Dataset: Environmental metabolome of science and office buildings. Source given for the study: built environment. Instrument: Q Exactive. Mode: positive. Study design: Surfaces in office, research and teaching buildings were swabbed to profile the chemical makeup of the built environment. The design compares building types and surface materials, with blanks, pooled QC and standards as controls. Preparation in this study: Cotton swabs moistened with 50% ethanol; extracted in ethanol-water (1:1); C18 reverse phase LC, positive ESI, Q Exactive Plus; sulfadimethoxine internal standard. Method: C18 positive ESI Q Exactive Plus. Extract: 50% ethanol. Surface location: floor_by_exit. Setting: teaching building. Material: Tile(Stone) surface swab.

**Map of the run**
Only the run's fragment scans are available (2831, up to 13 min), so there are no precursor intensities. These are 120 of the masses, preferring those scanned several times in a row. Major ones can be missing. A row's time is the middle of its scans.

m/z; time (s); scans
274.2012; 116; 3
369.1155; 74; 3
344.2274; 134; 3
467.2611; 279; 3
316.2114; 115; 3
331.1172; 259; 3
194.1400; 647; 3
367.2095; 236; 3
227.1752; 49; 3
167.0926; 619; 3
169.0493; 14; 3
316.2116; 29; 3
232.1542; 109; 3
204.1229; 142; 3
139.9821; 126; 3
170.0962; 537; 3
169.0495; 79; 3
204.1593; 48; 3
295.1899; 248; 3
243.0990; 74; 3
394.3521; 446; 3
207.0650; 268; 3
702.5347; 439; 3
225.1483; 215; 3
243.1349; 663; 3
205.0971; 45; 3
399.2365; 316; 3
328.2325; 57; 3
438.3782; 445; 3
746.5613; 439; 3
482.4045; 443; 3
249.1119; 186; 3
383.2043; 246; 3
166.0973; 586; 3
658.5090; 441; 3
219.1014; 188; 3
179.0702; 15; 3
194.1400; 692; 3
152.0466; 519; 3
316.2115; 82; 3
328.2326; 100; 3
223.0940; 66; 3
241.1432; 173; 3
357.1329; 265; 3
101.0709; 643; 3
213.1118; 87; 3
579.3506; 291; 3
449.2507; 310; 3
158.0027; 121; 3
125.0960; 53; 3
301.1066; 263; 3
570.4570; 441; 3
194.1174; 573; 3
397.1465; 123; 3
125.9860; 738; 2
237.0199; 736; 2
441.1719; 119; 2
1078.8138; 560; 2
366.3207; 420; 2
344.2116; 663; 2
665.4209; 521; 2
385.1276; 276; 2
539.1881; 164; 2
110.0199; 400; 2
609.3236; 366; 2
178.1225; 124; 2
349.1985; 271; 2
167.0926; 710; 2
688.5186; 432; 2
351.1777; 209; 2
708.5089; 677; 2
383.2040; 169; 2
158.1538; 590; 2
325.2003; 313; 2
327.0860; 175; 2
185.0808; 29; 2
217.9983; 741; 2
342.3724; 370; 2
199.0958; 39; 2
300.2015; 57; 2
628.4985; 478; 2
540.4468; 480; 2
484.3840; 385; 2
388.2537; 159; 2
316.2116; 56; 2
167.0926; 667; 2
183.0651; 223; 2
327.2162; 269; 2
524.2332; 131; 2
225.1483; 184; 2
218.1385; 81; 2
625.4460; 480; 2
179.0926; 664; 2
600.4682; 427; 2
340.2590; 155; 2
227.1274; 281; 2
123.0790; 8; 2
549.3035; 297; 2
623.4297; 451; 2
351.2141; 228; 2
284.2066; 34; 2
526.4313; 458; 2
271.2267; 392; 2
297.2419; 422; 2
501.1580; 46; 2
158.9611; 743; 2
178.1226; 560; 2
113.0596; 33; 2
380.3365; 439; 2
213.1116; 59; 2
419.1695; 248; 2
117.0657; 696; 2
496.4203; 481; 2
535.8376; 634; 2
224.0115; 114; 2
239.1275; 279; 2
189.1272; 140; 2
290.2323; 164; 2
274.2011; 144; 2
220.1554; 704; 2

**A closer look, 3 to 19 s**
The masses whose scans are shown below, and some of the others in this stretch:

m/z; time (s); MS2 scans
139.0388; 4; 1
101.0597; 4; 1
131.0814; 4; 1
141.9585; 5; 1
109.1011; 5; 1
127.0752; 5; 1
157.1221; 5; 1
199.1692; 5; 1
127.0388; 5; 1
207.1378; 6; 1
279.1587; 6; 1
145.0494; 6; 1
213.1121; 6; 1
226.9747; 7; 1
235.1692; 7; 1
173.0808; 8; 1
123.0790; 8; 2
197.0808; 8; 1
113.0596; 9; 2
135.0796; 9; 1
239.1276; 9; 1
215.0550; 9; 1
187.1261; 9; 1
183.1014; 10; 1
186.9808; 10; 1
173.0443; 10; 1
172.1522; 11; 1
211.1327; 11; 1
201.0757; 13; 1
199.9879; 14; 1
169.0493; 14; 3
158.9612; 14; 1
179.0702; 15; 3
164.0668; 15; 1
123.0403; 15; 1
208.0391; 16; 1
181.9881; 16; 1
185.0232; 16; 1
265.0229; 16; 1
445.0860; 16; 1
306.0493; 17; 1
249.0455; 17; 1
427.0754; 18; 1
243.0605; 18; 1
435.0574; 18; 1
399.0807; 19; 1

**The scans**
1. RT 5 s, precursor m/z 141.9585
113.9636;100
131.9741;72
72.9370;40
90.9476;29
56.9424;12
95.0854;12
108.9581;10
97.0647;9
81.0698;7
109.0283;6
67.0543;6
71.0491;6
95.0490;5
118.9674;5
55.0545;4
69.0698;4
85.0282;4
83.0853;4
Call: Reads as inorganic or metal-containing ion.

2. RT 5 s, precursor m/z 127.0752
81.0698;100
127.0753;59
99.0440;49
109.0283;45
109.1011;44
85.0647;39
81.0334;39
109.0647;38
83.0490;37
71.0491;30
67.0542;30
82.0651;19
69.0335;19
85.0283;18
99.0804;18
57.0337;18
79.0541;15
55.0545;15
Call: Likely formula C7H10O2 ([M+H]+, ion C7H11O2+).
Annotated peaks: 55.0545: C4H7+ | 57.0337: C3H5O+ | 67.0542: C5H7+ | 69.0335: C4H5O+ | 71.0491: C4H7O+ | 79.0541: C6H7+ | 81.0334: C5H5O+ | 81.0698: C6H9+ | 83.0490: C5H7O+ | 85.0283: C4H5O2+ | 85.0647: C5H9O+ | 99.0440: C5H7O2+ | 99.0804: C6H11O+ | 109.0647: C7H9O+ | 127.0753: C7H11O2+ precursor

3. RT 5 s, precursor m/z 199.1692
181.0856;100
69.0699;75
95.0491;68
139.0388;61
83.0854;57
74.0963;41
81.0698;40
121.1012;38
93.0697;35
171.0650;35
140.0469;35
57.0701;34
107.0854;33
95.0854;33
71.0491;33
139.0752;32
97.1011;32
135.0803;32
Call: Likely formula C12H22O2 ([M+H]+, ion C12H23O2+).
Annotated peaks: 57.0701: C4H9+ | 69.0699: C5H9+ | 71.0491: C4H7O+ | 81.0698: C6H9+ | 83.0854: C6H11+ | 93.0697: C7H9+ | 95.0491: C6H7O+ | 95.0854: C7H11+ | 97.1011: C7H13+ | 107.0854: C8H11+ | 121.1012: C9H13+
Chance of each structure for C12H22O2 [M+H]+: 5-Dodecanolide, CCCCCCCC1CCCC(=O)O1, p=14% | 3Z-Decenyl acetate, CCCCCCC=CCCOC(C)=O, p=4% | not listed, p=82%

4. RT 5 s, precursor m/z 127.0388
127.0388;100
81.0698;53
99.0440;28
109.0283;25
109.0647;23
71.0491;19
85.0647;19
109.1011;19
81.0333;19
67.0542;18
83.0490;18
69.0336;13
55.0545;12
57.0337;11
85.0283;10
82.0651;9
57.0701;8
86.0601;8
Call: Ion formula C6H7O3+; adduct and structure open.
Annotated peaks: 55.0545: C4H7+ | 57.0337: C3H5O+ | 69.0336: C4H5O+ | 71.0491: C4H7O+ | 81.0333: C5H5O+ | 83.0490: C5H7O+ | 85.0283: C4H5O2+ | 99.0440: C5H7O2+ | 109.0283: C6H5O2+ | 127.0388: C6H7O3+ precursor

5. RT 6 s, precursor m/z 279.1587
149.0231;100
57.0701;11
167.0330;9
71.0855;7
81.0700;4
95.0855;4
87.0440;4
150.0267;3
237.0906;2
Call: Tentatively MEHP, CCCCC(CC)COC(=O)c1ccccc1C(=O)O (C16H22O4, [M+H]+). Likely class: Benzene and substituted derivatives.
Annotated peaks: 57.0701: C4H9+ | 71.0855: C5H11+ | 149.0231: C8H5O3+ | 167.0330: C8H7O4+
Chance of each structure for C16H22O4 [M+H]+: MEHP, CCCCC(CC)COC(=O)c1ccccc1C(=O)O, p=65% | Octyl hydrogen phthalate, CCCCCCCCOC(=O)c1ccccc1C(=O)O, p=4% | not listed, p=31%

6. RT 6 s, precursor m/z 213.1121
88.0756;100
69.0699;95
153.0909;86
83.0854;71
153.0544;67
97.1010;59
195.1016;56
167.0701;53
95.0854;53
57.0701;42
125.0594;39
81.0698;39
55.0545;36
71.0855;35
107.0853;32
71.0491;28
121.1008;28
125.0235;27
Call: Likely formula C11H16O4 ([M+H]+, ion C11H17O4+).
Annotated peaks: 55.0545: C4H7+ | 57.0701: C4H9+ | 69.0699: C5H9+ | 71.0491: C4H7O+ | 71.0855: C5H11+ | 81.0698: C6H9+ | 83.0854: C6H11+ | 95.0854: C7H11+ | 97.1010: C7H13+ | 107.0853: C8H11+ | 121.1008: C9H13+ | 125.0235: C6H5O3+ | 125.0594: C7H9O2+ | 153.0544: C8H9O3+ | 153.0909: C9H13O2+ | 167.0701: C9H11O3+ | 195.1016: C11H15O3+

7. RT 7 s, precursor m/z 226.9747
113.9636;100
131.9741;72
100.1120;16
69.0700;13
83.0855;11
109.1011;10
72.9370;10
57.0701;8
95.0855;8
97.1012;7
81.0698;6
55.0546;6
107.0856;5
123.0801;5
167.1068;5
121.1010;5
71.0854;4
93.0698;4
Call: Likely iron adduct ion: FeC6H7N2O4+.

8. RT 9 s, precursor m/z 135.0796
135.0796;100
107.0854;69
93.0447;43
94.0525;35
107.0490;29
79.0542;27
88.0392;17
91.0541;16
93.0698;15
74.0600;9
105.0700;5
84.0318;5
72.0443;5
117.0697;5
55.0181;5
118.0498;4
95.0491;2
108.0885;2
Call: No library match. No confident formula. Precursor loses CO to 107.0854, C2H4 to 107.0490, C2H2O to 93.0698. Small ions: 117.0697 C9H9+, 107.0854 C8H11+, 107.0490 C7H7O+, 105.0700 C8H9+, 93.0698 C7H9+, 93.0447 C5H5N2+, 91.0541 C7H7+, 79.0542 C6H7+, 55.0181 C3H3O+.

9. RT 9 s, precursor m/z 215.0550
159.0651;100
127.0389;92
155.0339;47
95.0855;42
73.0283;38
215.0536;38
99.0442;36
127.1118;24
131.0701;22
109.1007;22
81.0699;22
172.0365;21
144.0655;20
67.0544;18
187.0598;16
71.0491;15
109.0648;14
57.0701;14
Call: Likely formula C9H10O6 ([M+H]+, ion C9H11O6+).
Annotated peaks: 67.0544: C5H7+ | 71.0491: C4H7O+ | 73.0283: C3H5O2+ | 81.0699: C6H9+ | 99.0442: C5H7O2+ | 109.0648: C7H9O+ | 127.0389: C6H7O3+ | 131.0701: C6H11O3+ | 155.0339: C7H7O4+ | 159.0651: C7H11O4+ | 172.0365: C7H8O5+• | 187.0598: C8H11O5+ | 215.0536: C9H11O6+ precursor

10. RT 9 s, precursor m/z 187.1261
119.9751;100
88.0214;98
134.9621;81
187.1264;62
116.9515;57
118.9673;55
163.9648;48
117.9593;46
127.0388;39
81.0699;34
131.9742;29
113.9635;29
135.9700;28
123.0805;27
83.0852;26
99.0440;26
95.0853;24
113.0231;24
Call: Reads as inorganic or metal-containing ion. This scan alone may not settle the call.

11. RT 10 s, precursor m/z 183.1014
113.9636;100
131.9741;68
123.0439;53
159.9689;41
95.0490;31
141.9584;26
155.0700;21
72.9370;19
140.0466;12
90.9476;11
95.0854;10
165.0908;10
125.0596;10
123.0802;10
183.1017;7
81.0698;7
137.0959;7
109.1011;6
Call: Likely formula C10H14O3 ([M+H]+, ion C10H15O3+). Much of the strong signal is not assigned to this ion.

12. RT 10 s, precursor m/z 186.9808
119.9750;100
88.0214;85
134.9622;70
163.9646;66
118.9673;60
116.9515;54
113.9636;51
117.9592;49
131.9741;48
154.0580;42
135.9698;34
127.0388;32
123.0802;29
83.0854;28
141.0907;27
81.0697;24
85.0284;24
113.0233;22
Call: Reads as inorganic or metal-containing ion. This scan alone may not settle the call.

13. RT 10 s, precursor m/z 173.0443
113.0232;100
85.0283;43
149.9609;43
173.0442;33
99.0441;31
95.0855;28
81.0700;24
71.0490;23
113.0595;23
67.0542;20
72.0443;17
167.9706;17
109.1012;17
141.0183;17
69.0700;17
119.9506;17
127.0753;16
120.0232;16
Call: Tentative composition C7H9O5+.
Annotated peaks: 67.0542: C5H7+ | 71.0490: C4H7O+ | 85.0283: C4H5O2+ | 99.0441: C5H7O2+ | 113.0232: C5H5O3+ | 141.0183: C6H5O4+ | 173.0442: C7H9O5+ precursor

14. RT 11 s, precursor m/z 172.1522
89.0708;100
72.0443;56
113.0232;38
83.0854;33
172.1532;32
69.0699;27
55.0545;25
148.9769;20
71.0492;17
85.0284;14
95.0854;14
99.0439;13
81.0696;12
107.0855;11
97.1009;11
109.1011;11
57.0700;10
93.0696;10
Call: Likely formula C9H18N2O ([M+H]+, ion C9H19N2O+). What was isolated is the M+1 isotope of that ion.

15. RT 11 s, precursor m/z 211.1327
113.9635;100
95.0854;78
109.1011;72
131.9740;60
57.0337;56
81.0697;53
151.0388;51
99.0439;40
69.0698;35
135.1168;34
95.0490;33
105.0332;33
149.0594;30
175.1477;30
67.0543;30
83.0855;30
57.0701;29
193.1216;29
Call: Likely formula C12H18O3 ([M+H]+, ion C12H19O3+).
Annotated peaks: 57.0337: C3H5O+ | 57.0701: C4H9+ | 67.0543: C5H7+ | 69.0698: C5H9+ | 81.0697: C6H9+ | 83.0855: C6H11+ | 95.0490: C6H7O+ | 95.0854: C7H11+ | 99.0439: C5H7O2+ | 105.0332: C7H5O+ | 109.1011: C8H13+ | 135.1168: C10H15+ | 149.0594: C9H9O2+ | 193.1216: C12H17O2+

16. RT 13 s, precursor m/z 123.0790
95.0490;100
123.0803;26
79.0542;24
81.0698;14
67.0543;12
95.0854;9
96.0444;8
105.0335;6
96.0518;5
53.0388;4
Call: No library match. No confident formula. Small ions: 95.0854 C7H11+, 95.0490 C6H7O+, 81.0698 C6H9+, 79.0542 C6H7+, 67.0543 C5H7+.

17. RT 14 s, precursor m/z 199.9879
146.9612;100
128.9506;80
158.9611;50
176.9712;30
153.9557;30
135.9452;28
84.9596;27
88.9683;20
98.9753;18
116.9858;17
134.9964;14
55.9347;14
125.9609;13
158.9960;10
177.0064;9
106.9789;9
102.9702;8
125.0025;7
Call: Reads as inorganic or metal-containing ion.

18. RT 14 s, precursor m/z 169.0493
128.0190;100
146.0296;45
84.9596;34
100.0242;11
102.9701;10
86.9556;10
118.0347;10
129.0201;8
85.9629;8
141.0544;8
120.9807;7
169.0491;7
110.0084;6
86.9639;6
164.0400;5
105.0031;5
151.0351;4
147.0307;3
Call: Ion formula C8H9O4+; adduct and structure open. This scan alone may not settle the call. Much of the strong signal is not assigned to this ion.

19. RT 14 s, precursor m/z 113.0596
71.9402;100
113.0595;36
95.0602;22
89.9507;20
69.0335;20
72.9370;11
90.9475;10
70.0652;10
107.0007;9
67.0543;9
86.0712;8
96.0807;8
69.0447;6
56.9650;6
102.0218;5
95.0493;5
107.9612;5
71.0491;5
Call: Likely formula C6H8O2 ([M+H]+, ion C6H9O2+).

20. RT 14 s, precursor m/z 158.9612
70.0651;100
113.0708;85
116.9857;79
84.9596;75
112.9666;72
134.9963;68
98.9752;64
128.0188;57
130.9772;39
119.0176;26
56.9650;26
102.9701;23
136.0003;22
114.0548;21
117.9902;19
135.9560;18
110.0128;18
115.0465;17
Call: Reads as inorganic or metal-containing ion.

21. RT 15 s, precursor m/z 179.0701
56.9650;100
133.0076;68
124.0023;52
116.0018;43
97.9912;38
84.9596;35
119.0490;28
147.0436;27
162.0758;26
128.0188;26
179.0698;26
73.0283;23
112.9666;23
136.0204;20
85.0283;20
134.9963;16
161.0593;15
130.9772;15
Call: Ion formula C10H11O3+; adduct and structure open. This scan alone may not settle the call. Much of the strong signal is not assigned to this ion.

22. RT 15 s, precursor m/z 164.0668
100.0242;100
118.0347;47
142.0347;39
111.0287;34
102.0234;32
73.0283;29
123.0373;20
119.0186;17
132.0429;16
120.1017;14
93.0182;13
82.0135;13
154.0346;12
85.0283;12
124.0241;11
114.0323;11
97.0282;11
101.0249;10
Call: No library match. No confident formula. Small ions: 97.0282 C5H5O2+, 85.0283 C4H5O2+, 73.0283 C3H5O2+.

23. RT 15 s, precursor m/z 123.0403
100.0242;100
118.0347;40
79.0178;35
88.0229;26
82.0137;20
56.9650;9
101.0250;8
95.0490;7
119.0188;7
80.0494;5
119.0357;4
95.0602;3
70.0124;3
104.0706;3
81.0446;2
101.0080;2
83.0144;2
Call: Likely magnesium adduct ion: MgC4H7N2O+. This scan alone may not settle the call.

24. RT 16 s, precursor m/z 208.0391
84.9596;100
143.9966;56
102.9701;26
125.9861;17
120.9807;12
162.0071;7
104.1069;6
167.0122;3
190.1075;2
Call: Likely calcium adduct ion: CaC7H10N3O2+.

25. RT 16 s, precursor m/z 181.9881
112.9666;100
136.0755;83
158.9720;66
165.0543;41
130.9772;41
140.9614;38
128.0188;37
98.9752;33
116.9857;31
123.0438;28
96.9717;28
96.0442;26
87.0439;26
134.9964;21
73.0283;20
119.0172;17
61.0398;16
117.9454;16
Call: Reads as inorganic or metal-containing ion. This scan alone may not settle the call.

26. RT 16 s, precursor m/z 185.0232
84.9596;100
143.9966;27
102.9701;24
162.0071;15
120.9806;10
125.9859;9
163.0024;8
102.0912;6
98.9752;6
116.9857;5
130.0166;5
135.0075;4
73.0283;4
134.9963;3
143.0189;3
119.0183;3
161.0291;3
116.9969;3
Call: Likely calcium adduct ion: CaC5H9N2O3+.

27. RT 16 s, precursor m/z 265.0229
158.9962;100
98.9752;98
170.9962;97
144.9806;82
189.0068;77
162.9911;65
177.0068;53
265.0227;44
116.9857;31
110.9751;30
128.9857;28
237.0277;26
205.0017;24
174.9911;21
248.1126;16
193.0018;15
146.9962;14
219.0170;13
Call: Likely calcium adduct ion: CaC7H13O8+.

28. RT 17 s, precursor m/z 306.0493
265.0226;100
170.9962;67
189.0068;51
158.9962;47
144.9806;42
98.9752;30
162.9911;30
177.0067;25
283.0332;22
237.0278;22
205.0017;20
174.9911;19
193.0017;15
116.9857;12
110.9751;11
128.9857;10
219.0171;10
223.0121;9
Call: Reads as metal adduct ion.

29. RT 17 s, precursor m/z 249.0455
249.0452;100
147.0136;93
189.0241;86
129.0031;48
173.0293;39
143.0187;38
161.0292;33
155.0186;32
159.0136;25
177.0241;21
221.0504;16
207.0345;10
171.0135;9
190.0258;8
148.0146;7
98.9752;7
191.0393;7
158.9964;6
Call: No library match. No confident formula. Precursor loses CO to 221.0504, C2H2O to 207.0345, C2H4O2 to 189.0241.

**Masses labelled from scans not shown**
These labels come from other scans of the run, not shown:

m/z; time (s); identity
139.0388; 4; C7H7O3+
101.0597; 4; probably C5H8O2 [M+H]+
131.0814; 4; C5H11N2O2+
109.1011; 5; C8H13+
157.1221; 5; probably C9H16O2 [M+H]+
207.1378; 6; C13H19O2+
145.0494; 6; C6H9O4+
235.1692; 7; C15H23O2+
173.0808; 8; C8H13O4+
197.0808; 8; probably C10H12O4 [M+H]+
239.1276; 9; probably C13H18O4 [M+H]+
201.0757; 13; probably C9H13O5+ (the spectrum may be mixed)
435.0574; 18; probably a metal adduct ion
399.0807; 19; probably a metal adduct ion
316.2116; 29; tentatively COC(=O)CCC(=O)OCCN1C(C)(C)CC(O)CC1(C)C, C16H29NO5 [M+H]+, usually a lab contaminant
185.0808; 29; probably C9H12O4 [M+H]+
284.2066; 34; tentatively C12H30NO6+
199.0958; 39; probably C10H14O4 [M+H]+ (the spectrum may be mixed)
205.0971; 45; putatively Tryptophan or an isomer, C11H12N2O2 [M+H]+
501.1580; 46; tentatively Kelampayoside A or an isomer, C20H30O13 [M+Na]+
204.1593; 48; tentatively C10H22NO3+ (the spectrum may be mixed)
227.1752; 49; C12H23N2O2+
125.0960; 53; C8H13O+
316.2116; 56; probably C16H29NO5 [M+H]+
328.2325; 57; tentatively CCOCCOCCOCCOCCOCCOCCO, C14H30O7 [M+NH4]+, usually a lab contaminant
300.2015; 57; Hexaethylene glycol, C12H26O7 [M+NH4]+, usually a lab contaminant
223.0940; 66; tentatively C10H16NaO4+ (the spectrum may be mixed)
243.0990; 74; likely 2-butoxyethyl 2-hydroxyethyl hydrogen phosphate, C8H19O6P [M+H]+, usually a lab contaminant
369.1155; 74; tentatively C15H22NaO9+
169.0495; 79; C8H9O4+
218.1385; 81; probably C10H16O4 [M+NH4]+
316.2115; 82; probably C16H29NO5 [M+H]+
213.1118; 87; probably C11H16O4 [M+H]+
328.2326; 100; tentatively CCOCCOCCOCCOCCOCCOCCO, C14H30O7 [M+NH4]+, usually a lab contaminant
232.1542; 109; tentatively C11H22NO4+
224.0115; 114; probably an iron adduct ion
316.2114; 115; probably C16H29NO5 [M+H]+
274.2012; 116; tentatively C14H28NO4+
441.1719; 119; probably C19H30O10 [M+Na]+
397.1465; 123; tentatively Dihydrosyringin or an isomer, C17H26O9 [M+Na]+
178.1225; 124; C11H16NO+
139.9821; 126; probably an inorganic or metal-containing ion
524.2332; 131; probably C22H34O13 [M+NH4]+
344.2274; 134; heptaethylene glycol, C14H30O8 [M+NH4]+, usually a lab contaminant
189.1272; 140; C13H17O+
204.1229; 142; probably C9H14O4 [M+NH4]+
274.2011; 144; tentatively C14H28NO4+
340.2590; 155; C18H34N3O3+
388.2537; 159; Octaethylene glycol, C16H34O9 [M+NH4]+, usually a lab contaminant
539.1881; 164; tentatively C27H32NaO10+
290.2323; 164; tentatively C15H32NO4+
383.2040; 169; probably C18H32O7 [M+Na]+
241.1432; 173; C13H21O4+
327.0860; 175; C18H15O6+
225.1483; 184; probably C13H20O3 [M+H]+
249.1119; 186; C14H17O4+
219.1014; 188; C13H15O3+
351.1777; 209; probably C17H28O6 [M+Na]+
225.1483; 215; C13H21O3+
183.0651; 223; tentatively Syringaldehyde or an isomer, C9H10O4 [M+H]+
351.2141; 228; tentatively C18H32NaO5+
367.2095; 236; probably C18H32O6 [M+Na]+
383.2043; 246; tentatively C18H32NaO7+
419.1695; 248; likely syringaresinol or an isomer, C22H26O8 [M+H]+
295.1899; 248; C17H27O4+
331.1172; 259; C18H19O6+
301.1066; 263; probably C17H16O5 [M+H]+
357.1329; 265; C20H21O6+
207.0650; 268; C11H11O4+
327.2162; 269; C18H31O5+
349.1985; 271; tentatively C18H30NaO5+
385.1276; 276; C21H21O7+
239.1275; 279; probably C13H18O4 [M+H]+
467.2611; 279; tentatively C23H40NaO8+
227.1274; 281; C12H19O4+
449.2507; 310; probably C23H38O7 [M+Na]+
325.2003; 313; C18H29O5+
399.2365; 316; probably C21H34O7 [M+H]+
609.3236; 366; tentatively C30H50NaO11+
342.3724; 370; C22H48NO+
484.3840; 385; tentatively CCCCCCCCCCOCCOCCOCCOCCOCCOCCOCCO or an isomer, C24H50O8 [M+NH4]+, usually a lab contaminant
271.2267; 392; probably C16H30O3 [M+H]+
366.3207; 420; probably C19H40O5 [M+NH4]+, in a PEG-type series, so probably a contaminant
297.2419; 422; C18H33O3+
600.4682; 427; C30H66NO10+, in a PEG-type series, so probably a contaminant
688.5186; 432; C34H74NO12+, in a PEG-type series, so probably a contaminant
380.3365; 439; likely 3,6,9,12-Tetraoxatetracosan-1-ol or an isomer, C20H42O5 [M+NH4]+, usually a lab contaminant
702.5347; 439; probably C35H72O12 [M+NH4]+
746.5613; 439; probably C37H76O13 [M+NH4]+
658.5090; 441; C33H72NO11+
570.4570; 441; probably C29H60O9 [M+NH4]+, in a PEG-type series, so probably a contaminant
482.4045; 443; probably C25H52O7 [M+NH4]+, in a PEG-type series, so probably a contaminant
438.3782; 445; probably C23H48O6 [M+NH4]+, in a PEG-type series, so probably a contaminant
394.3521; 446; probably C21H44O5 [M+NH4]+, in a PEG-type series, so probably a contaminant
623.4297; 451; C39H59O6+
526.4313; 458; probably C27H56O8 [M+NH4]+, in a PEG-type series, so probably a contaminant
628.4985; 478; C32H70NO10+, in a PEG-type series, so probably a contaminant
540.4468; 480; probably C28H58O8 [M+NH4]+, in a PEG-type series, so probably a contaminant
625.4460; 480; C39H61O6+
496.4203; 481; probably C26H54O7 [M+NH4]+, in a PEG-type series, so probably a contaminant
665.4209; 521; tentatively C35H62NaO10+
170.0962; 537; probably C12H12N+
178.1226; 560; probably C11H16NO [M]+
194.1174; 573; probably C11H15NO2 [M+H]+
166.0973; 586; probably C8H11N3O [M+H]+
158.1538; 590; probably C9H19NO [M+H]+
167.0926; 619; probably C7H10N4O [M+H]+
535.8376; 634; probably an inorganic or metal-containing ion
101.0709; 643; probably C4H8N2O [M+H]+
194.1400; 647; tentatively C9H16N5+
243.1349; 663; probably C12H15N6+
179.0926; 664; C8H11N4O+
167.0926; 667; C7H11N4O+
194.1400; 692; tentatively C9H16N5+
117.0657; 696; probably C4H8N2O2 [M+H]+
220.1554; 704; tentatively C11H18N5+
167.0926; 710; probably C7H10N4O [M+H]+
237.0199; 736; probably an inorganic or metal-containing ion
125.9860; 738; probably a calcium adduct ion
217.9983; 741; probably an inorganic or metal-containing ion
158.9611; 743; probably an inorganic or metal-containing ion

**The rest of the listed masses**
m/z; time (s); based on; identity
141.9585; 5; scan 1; probably an inorganic or metal-containing ion
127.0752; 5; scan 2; probably C7H10O2 [M+H]+
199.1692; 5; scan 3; probably C12H22O2 [M+H]+
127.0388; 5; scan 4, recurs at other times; C6H7O3+ (perhaps background, or a peak's tail)
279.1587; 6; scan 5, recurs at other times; tentatively MEHP, C16H22O4 [M+H]+, usually a lab contaminant (perhaps background, or a peak's tail)
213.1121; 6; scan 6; probably C11H16O4 [M+H]+
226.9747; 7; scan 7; probably an iron adduct ion
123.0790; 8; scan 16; unknown
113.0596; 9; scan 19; probably C6H8O2 [M+H]+
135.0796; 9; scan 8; unknown
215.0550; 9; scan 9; probably C9H10O6 [M+H]+
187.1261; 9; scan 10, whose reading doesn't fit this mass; unknown
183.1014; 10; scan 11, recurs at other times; probably C10H14O3 [M+H]+ (the spectrum may be mixed) (perhaps background, or a peak's tail)
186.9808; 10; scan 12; probably an inorganic or metal-containing ion
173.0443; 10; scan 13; tentatively C7H9O5+
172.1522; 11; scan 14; perhaps an isotope peak of C9H19N2O+
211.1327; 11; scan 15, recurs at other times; probably C12H18O3 [M+H]+ (perhaps background, or a peak's tail)
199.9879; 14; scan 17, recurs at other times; probably an inorganic or metal-containing ion (perhaps background, or a peak's tail)
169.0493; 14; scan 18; probably C8H9O4+ (the spectrum may be mixed)
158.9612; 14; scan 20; probably an inorganic or metal-containing ion
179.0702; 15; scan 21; probably C10H11O3+ (the spectrum may be mixed)
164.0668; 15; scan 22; unknown
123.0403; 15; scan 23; probably a magnesium adduct ion
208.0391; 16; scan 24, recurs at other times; probably a calcium adduct ion (perhaps background, or a peak's tail)
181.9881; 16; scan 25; probably an inorganic or metal-containing ion
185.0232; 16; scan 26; probably a calcium adduct ion
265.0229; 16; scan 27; probably a calcium adduct ion
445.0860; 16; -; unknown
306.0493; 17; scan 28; probably a metal adduct ion
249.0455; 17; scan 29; unknown
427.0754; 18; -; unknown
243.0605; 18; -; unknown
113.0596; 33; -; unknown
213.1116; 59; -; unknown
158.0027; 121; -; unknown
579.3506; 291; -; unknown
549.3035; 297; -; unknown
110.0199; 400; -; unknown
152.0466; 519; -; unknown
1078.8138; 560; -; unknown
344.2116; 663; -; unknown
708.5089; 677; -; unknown